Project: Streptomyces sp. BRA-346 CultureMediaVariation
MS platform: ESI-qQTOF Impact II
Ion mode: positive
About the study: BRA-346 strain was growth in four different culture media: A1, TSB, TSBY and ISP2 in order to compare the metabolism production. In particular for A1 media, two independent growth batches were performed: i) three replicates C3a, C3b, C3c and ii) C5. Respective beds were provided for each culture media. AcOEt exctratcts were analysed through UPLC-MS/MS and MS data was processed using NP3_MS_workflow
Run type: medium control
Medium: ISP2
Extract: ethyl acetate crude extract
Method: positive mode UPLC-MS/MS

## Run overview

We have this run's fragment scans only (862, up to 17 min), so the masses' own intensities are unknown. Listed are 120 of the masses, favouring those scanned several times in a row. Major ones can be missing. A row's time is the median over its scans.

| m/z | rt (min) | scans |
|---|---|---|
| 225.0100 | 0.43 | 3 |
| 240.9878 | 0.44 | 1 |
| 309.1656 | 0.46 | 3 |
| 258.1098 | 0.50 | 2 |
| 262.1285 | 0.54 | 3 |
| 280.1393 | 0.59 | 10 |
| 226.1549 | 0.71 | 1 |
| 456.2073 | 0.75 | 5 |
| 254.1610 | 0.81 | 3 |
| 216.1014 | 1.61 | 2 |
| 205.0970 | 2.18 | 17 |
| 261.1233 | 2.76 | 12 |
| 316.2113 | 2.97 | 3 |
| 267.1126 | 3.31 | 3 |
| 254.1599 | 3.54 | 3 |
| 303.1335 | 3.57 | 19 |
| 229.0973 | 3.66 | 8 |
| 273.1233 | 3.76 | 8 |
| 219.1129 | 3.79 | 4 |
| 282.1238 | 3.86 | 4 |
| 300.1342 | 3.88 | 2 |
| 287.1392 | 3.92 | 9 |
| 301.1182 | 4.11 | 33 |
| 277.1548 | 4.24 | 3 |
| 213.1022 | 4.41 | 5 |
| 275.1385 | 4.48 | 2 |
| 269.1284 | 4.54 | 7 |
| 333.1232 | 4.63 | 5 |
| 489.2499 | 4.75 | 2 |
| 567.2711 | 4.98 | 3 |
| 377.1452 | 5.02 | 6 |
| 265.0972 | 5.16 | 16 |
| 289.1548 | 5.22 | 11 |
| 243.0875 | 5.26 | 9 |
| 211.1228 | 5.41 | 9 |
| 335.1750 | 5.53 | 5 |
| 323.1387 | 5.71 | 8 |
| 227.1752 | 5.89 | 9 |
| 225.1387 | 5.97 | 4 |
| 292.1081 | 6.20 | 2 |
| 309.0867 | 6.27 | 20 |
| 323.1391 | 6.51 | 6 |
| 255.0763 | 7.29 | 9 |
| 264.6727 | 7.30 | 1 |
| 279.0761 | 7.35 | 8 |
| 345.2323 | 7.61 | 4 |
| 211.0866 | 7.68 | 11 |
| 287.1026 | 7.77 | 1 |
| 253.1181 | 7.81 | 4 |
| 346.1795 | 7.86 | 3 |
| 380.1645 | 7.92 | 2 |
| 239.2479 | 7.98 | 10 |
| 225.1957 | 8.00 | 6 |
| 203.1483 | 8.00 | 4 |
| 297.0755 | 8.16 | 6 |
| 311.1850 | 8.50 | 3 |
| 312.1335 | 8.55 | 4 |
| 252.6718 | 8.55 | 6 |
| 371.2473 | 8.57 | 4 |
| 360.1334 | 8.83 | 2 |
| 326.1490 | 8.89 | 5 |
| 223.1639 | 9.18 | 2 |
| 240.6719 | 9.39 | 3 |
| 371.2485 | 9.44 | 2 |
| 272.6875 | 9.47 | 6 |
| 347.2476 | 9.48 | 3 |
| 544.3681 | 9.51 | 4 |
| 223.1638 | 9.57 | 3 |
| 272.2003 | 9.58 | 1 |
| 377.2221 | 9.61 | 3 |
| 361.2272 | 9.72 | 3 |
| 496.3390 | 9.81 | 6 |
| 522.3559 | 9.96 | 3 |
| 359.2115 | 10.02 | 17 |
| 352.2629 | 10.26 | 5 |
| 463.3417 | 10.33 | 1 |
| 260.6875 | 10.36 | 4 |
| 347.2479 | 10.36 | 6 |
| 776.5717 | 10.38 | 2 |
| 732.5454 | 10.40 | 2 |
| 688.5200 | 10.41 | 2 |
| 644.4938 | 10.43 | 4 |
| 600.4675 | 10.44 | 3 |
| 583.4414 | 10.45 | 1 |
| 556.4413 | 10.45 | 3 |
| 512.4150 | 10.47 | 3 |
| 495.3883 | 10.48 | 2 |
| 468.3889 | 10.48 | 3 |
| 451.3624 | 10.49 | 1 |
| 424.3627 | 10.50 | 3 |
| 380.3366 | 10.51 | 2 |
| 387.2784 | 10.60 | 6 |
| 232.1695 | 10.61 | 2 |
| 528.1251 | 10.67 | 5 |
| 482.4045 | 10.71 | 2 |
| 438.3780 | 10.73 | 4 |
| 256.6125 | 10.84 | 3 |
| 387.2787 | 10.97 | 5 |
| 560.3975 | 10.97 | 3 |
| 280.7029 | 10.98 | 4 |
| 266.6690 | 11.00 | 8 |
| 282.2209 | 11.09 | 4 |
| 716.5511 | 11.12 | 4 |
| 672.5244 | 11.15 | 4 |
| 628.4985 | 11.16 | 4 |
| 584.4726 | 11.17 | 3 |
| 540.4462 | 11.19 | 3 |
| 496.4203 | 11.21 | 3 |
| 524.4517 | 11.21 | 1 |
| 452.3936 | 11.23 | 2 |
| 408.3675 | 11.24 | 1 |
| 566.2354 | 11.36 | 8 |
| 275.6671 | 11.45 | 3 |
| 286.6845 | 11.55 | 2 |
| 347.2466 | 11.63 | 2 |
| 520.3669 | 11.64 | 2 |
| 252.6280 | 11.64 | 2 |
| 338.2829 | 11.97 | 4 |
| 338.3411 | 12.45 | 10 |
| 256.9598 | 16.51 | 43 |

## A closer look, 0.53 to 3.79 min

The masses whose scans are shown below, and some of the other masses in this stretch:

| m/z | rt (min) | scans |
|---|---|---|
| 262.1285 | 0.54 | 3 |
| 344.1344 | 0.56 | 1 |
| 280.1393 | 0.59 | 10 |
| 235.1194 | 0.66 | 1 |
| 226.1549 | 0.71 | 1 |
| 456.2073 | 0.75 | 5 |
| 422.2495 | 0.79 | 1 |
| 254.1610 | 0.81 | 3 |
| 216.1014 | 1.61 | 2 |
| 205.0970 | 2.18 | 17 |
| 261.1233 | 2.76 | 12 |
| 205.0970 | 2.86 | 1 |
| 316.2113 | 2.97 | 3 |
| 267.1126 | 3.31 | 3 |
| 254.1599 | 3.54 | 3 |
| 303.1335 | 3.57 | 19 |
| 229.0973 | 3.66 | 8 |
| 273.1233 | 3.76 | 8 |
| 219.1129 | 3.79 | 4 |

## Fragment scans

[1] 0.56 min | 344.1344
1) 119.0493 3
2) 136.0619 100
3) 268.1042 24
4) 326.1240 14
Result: Tentative composition C16H18N5O4+.
Assigned peaks:
326.1240 C16H16N5O3+ loss of H2O
268.1042 C10H14N5O4+ loss of C6H4
136.0619 C5H6N5+
Chance of each structure for C16H17N5O4 [M+H]+:
2-(6-aminopurin-9-yl)-5-(phenoxymethyl)oxolane-3,4-diol, Nc1ncnc2c1ncn2C1OC(COc2ccccc2)C(O)C1O, p=0.12
none of these, p=0.88

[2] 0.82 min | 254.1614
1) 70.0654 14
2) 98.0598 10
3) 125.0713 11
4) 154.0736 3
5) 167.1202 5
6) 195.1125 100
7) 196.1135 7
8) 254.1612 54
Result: [M+H]+ of C11H19N5O2; a weak lead is Verpacamide A, NC(N)=NCCCC1NC(=O)C2CCCN2C1=O or something close to it. Class: Carboxylic acids and derivatives.
Assigned peaks:
254.1612 C11H20N5O2+ (precursor)
195.1125 C10H15N2O2+ loss of CH5N3
125.0713 C6H9N2O+
98.0598 C5H8NO+
70.0654 C4H8N+

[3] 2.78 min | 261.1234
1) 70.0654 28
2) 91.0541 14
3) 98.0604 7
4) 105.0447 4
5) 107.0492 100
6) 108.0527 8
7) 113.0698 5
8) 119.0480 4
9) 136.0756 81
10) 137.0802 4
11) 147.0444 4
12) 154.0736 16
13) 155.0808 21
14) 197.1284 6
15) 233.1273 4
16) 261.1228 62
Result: Putatively cyclo(tyrosyl-prolyl) (C14H16N2O3, [M+H]+): O=C1NC(Cc2ccc(O)cc2)C(=O)N2CCCC12.
Assigned peaks:
261.1228 C14H17N2O3+ (precursor)
155.0808 C7H11N2O2+ (*C1NC(=O)C2CCCN2C1=O)
154.0736 C7H10N2O2+•
147.0444 C9H7O2+
136.0756 C8H10NO+ tyrosine immonium
107.0492 C7H7O+ hydroxybenzyl
105.0447 C6H5N2+
98.0604 C5H8NO+
91.0541 C7H7+ benzyl/tropylium
70.0654 C4H8N+ pyrrolinium (proline/pyrrolidine immonium)

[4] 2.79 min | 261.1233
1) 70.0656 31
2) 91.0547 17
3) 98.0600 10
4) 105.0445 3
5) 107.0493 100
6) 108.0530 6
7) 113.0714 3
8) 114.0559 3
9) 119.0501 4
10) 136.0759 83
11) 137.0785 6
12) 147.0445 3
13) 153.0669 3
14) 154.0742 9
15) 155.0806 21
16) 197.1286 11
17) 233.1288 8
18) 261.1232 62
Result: Neutral formula C14H16N2O3 ([M+H]+); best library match cyclo(tyrosyl-prolyl), SMILES O=C1NC(Cc2ccc(O)cc2)C(=O)N2CCCC12.
Assigned peaks:
261.1232 C14H17N2O3+ (precursor)
233.1288 C13H17N2O2+ loss of CO
153.0669 C7H9N2O2+ (*C1NC(=O)C2CCCN2C1=O)
147.0445 C9H7O2+
136.0759 C8H10NO+ tyrosine immonium
119.0501 C8H7O+
114.0559 C5H8NO2+
113.0714 C5H9N2O+
107.0493 C7H7O+ hydroxybenzyl
105.0445 C6H5N2+
98.0600 C5H8NO+
91.0547 C7H7+ benzyl/tropylium
70.0656 C4H8N+ pyrrolinium (proline/pyrrolidine immonium)

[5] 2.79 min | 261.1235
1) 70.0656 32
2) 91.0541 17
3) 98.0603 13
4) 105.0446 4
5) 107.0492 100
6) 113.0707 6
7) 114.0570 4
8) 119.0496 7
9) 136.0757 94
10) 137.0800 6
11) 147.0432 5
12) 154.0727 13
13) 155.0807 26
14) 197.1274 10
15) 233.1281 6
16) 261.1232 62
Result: Putatively cyclo(tyrosyl-prolyl) (C14H16N2O3, [M+H]+): O=C1NC(Cc2ccc(O)cc2)C(=O)N2CCCC12.
Assigned peaks:
261.1232 C14H17N2O3+ (precursor)
233.1281 C13H17N2O2+ loss of CO
155.0807 C7H11N2O2+ (*C1NC(=O)C2CCCN2C1=O)
147.0432 C9H7O2+
136.0757 C8H10NO+ tyrosine immonium
119.0496 C8H7O+
113.0707 C5H9N2O+
107.0492 C7H7O+ hydroxybenzyl
105.0446 C6H5N2+
98.0603 C5H8NO+
91.0541 C7H7+ benzyl/tropylium
70.0656 C4H8N+ pyrrolinium (proline/pyrrolidine immonium)

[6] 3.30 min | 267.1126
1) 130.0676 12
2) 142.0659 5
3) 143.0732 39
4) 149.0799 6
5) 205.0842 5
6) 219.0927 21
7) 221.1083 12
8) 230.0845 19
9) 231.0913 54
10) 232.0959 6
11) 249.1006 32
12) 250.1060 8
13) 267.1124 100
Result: Ion C16H15N2O2+, likely [M+H]+ of C16H14N2O2; structure open.
Assigned peaks:
267.1124 C16H15N2O2+ (precursor)
231.0913 C16H11N2+ loss of 2 H2O
230.0845 C16H10N2+•
221.1083 C15H13N2+ loss of CH2O2
219.0927 C15H11N2+ loss of CH4O2
143.0732 C10H9N+•
142.0659 C10H8N+

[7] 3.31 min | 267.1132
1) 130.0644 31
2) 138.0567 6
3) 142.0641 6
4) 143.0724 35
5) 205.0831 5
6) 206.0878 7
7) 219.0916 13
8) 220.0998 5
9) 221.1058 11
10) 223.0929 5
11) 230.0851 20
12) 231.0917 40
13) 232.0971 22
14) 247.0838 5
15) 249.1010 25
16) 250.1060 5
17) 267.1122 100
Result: Losses from the precursor: 2 H2O to 231.0917. Candidate ion formulas, none certain: C16H15N2O2+ 0.93. If right, neutral C16H14N2O2, [M+H]+. If C16H15N2O2+: fragment formulas: 231.0917 C16H11N2+, 219.0916 C15H11N2+, 130.0644 C9H8N+.

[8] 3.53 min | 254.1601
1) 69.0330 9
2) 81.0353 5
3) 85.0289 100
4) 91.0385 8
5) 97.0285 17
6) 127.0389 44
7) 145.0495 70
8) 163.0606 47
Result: Ion C10H24NO6+, likely [M+NH4]+ of C10H20O6; structure open.
Assigned peaks:
127.0389 C6H7O3+
97.0285 C5H5O2+
91.0385 C3H7O3+
85.0289 C4H5O2+
69.0330 C4H5O+
Chance of each structure for C10H20O6 [M+NH4]+:
Butyl-a-glucopyranoside, CCCCOC1OC(CO)C(O)C(O)C1O, p=0.29
2-butan-2-yloxy-6-(hydroxymethyl)oxane-3,4,5-triol, CCC(C)OC1OC(CO)C(O)C(O)C1O, p=0.09
2-(hydroxymethyl)-6-(2-methylpropoxy)oxane-3,4,5-triol, CC(C)COC1OC(CO)C(O)C(O)C1O, p=0.07
n-butyl-beta-d-fructopyranoside, CCCCOC1(CO)OCC(O)C(O)C1O, p=0.03
none of these, p=0.52

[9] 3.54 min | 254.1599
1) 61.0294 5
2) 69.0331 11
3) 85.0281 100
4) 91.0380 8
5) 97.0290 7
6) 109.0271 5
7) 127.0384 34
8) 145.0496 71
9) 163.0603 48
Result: Ion C10H24NO6+, likely [M+NH4]+ of C10H20O6; structure open.
Assigned peaks:
127.0384 C6H7O3+
97.0290 C5H5O2+
85.0281 C4H5O2+
69.0331 C4H5O+
61.0294 C2H5O2+
Chance of each structure for C10H20O6 [M+NH4]+:
Butyl-a-glucopyranoside, CCCCOC1OC(CO)C(O)C(O)C1O, p=0.29
2-butan-2-yloxy-6-(hydroxymethyl)oxane-3,4,5-triol, CCC(C)OC1OC(CO)C(O)C(O)C1O, p=0.09
2-(hydroxymethyl)-6-(2-methylpropoxy)oxane-3,4,5-triol, CC(C)COC1OC(CO)C(O)C(O)C1O, p=0.07
n-butyl-beta-d-fructopyranoside, CCCCOC1(CO)OCC(O)C(O)C1O, p=0.03
none of these, p=0.52

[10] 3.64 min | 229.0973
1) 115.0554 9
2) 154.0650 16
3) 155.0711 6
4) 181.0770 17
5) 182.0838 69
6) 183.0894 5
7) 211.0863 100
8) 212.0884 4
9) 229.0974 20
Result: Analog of Velnacrine (Nc1c2c(nc3ccccc13)CCCC2O); mass difference +13.9793, +O -H2. Ion C13H13N2O2+, neutral C13H12N2O2. The scaffold is a hypothesis.
Assigned peaks:
229.0974 C13H13N2O2+ (precursor)
211.0863 C13H11N2O+ loss of H2O
182.0838 C12H10N2+•
181.0770 C12H9N2+ loss of CH4O2
154.0650 C11H8N+ loss of C2H5NO2

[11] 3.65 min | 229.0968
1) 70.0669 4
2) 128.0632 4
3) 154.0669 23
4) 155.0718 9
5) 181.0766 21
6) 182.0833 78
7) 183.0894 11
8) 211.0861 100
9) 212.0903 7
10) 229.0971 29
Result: Ion C13H13N2O2+, likely [M+H]+ of C13H12N2O2; structure open.
Assigned peaks:
229.0971 C13H13N2O2+ (precursor)
211.0861 C13H11N2O+ loss of H2O
182.0833 C12H10N2+•
181.0766 C12H9N2+ loss of CH4O2
Chance of each structure for C13H12N2O2 [M+H]+:
1-(9H-pyrido[3,4-b]indol-1-yl)ethane-1,2-diol, OCC(O)c1nccc2c1[nH]c1ccccc12, p=0.48
[1-(hydroxymethyl)-9H-pyrido[3,4-b]indol-3-yl]methanol, OCc1cc2c([nH]c3ccccc32)c(CO)n1, p=0.06
[6-(hydroxymethyl)-1H-benzo[f]benzimidazol-7-yl]methanol, OCc1cc2cc3nc[nH]c3cc2cc1CO, p=0.05
none of these, p=0.41

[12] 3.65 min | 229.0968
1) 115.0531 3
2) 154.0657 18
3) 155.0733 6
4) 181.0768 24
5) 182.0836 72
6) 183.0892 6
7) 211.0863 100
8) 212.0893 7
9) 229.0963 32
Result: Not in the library, but it fragments like Velnacrine (Nc1c2c(nc3ccccc13)CCCC2O) offset by +13.9793 = +O -H2. Ion C13H13N2O2+, neutral C13H12N2O2. Probably CH2 oxidized to a carbonyl; the site is not known. Treat the relationship as a lead only.
Assigned peaks:
229.0963 C13H13N2O2+ (precursor)
211.0863 C13H11N2O+ loss of H2O
182.0836 C12H10N2+•
181.0768 C12H9N2+ loss of CH4O2
154.0657 C11H8N+ loss of C2H5NO2

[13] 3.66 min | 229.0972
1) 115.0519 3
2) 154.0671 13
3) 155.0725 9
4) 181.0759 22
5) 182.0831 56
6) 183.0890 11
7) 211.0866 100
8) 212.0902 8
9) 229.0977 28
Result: Level 3: related to the [M+H]+ ion of Velnacrine, Nc1c2c(nc3ccccc13)CCCC2O, with +O -H2 (+13.9793 Da). Ion C13H13N2O2+, neutral C13H12N2O2. Reads as CH2 oxidized to a carbonyl. The formula is firmer than the structure.
Assigned peaks:
229.0977 C13H13N2O2+ (precursor)
211.0866 C13H11N2O+ loss of H2O
182.0831 C12H10N2+•
181.0759 C12H9N2+ loss of CH4O2

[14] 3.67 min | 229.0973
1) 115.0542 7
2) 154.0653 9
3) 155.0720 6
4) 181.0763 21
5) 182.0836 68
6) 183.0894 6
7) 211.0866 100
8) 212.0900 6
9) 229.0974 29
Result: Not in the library, but it fragments like Velnacrine (Nc1c2c(nc3ccccc13)CCCC2O) offset by +13.9793 = +O -H2. So [M+H]+ of C13H12N2O2. Reads as CH2 oxidized to a carbonyl. The scaffold is a hypothesis.
Assigned peaks:
229.0974 C13H13N2O2+ (precursor)
211.0866 C13H11N2O+ loss of H2O
182.0836 C12H10N2+•
181.0763 C12H9N2+ loss of CH4O2
154.0653 C11H8N+ loss of C2H5NO2
115.0542 C9H7+

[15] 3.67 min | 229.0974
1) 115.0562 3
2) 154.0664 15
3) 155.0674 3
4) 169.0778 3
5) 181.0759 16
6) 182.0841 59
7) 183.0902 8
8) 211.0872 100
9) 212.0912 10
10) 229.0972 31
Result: Ion C13H13N2O2+, likely [M+H]+ of C13H12N2O2; structure open.
Assigned peaks:
229.0972 C13H13N2O2+ (precursor)
211.0872 C13H11N2O+ loss of H2O
182.0841 C12H10N2+•
181.0759 C12H9N2+ loss of CH4O2
Chance of each structure for C13H12N2O2 [M+H]+:
1-(9H-pyrido[3,4-b]indol-1-yl)ethane-1,2-diol, OCC(O)c1nccc2c1[nH]c1ccccc12, p=0.48
[1-(hydroxymethyl)-9H-pyrido[3,4-b]indol-3-yl]methanol, OCc1cc2c([nH]c3ccccc32)c(CO)n1, p=0.06
[6-(hydroxymethyl)-1H-benzo[f]benzimidazol-7-yl]methanol, OCc1cc2cc3nc[nH]c3cc2cc1CO, p=0.05
none of these, p=0.41

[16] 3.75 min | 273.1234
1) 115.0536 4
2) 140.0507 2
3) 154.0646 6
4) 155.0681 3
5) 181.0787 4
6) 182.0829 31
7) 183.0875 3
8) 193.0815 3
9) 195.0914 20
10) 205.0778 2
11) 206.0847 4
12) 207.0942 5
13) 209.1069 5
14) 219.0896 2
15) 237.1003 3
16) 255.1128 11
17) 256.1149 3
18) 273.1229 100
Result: Tentative composition C15H17N2O3+. This spectrum alone may not be enough to confirm it.
Assigned peaks:
273.1229 C15H17N2O3+ (precursor)
255.1128 C15H15N2O2+ loss of H2O
209.1069 C14H13N2+ loss of CH2O2 + H2O
206.0847 C14H10N2+•
195.0914 C13H11N2+ loss of C2H6O3
154.0646 C11H8N+
115.0536 C9H7+

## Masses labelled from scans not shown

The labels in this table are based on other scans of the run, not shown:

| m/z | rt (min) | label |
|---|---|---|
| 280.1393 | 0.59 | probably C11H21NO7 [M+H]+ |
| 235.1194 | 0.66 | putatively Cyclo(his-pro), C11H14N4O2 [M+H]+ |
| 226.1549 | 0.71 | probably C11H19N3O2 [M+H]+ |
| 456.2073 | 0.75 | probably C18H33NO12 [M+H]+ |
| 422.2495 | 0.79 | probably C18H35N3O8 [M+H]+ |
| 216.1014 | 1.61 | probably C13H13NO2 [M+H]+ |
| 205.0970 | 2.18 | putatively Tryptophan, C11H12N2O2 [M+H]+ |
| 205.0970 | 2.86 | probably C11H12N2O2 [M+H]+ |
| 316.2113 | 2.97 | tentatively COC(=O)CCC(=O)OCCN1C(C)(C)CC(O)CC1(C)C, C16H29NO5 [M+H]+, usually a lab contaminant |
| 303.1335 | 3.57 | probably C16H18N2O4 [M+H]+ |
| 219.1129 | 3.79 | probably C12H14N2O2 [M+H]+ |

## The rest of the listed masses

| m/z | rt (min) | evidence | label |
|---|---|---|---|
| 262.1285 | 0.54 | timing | probably [M+H-H2O]+ of the molecule that gives 280.1393 (C11H21NO7) |
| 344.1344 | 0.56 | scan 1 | tentatively C16H18N5O4+ |
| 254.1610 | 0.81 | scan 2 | tentatively Verpacamide A or an isomer, C11H19N5O2 [M+H]+ |
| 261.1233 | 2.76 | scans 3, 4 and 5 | putatively cyclo(tyrosyl-prolyl), C14H16N2O3 [M+H]+ |
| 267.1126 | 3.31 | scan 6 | probably C16H14N2O2 [M+H]+ |
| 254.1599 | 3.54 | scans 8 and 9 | probably C10H20O6 [M+NH4]+ |
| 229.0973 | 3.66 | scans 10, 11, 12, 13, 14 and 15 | probably C13H12N2O2 [M+H]+ |
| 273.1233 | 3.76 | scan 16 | tentatively C15H17N2O3+ |

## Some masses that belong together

- At 0.59 min, 2 masses probably come from one molecule, C11H21NO7: 280.1393 [M+H]+ and 262.1285 [M+H-H2O]+.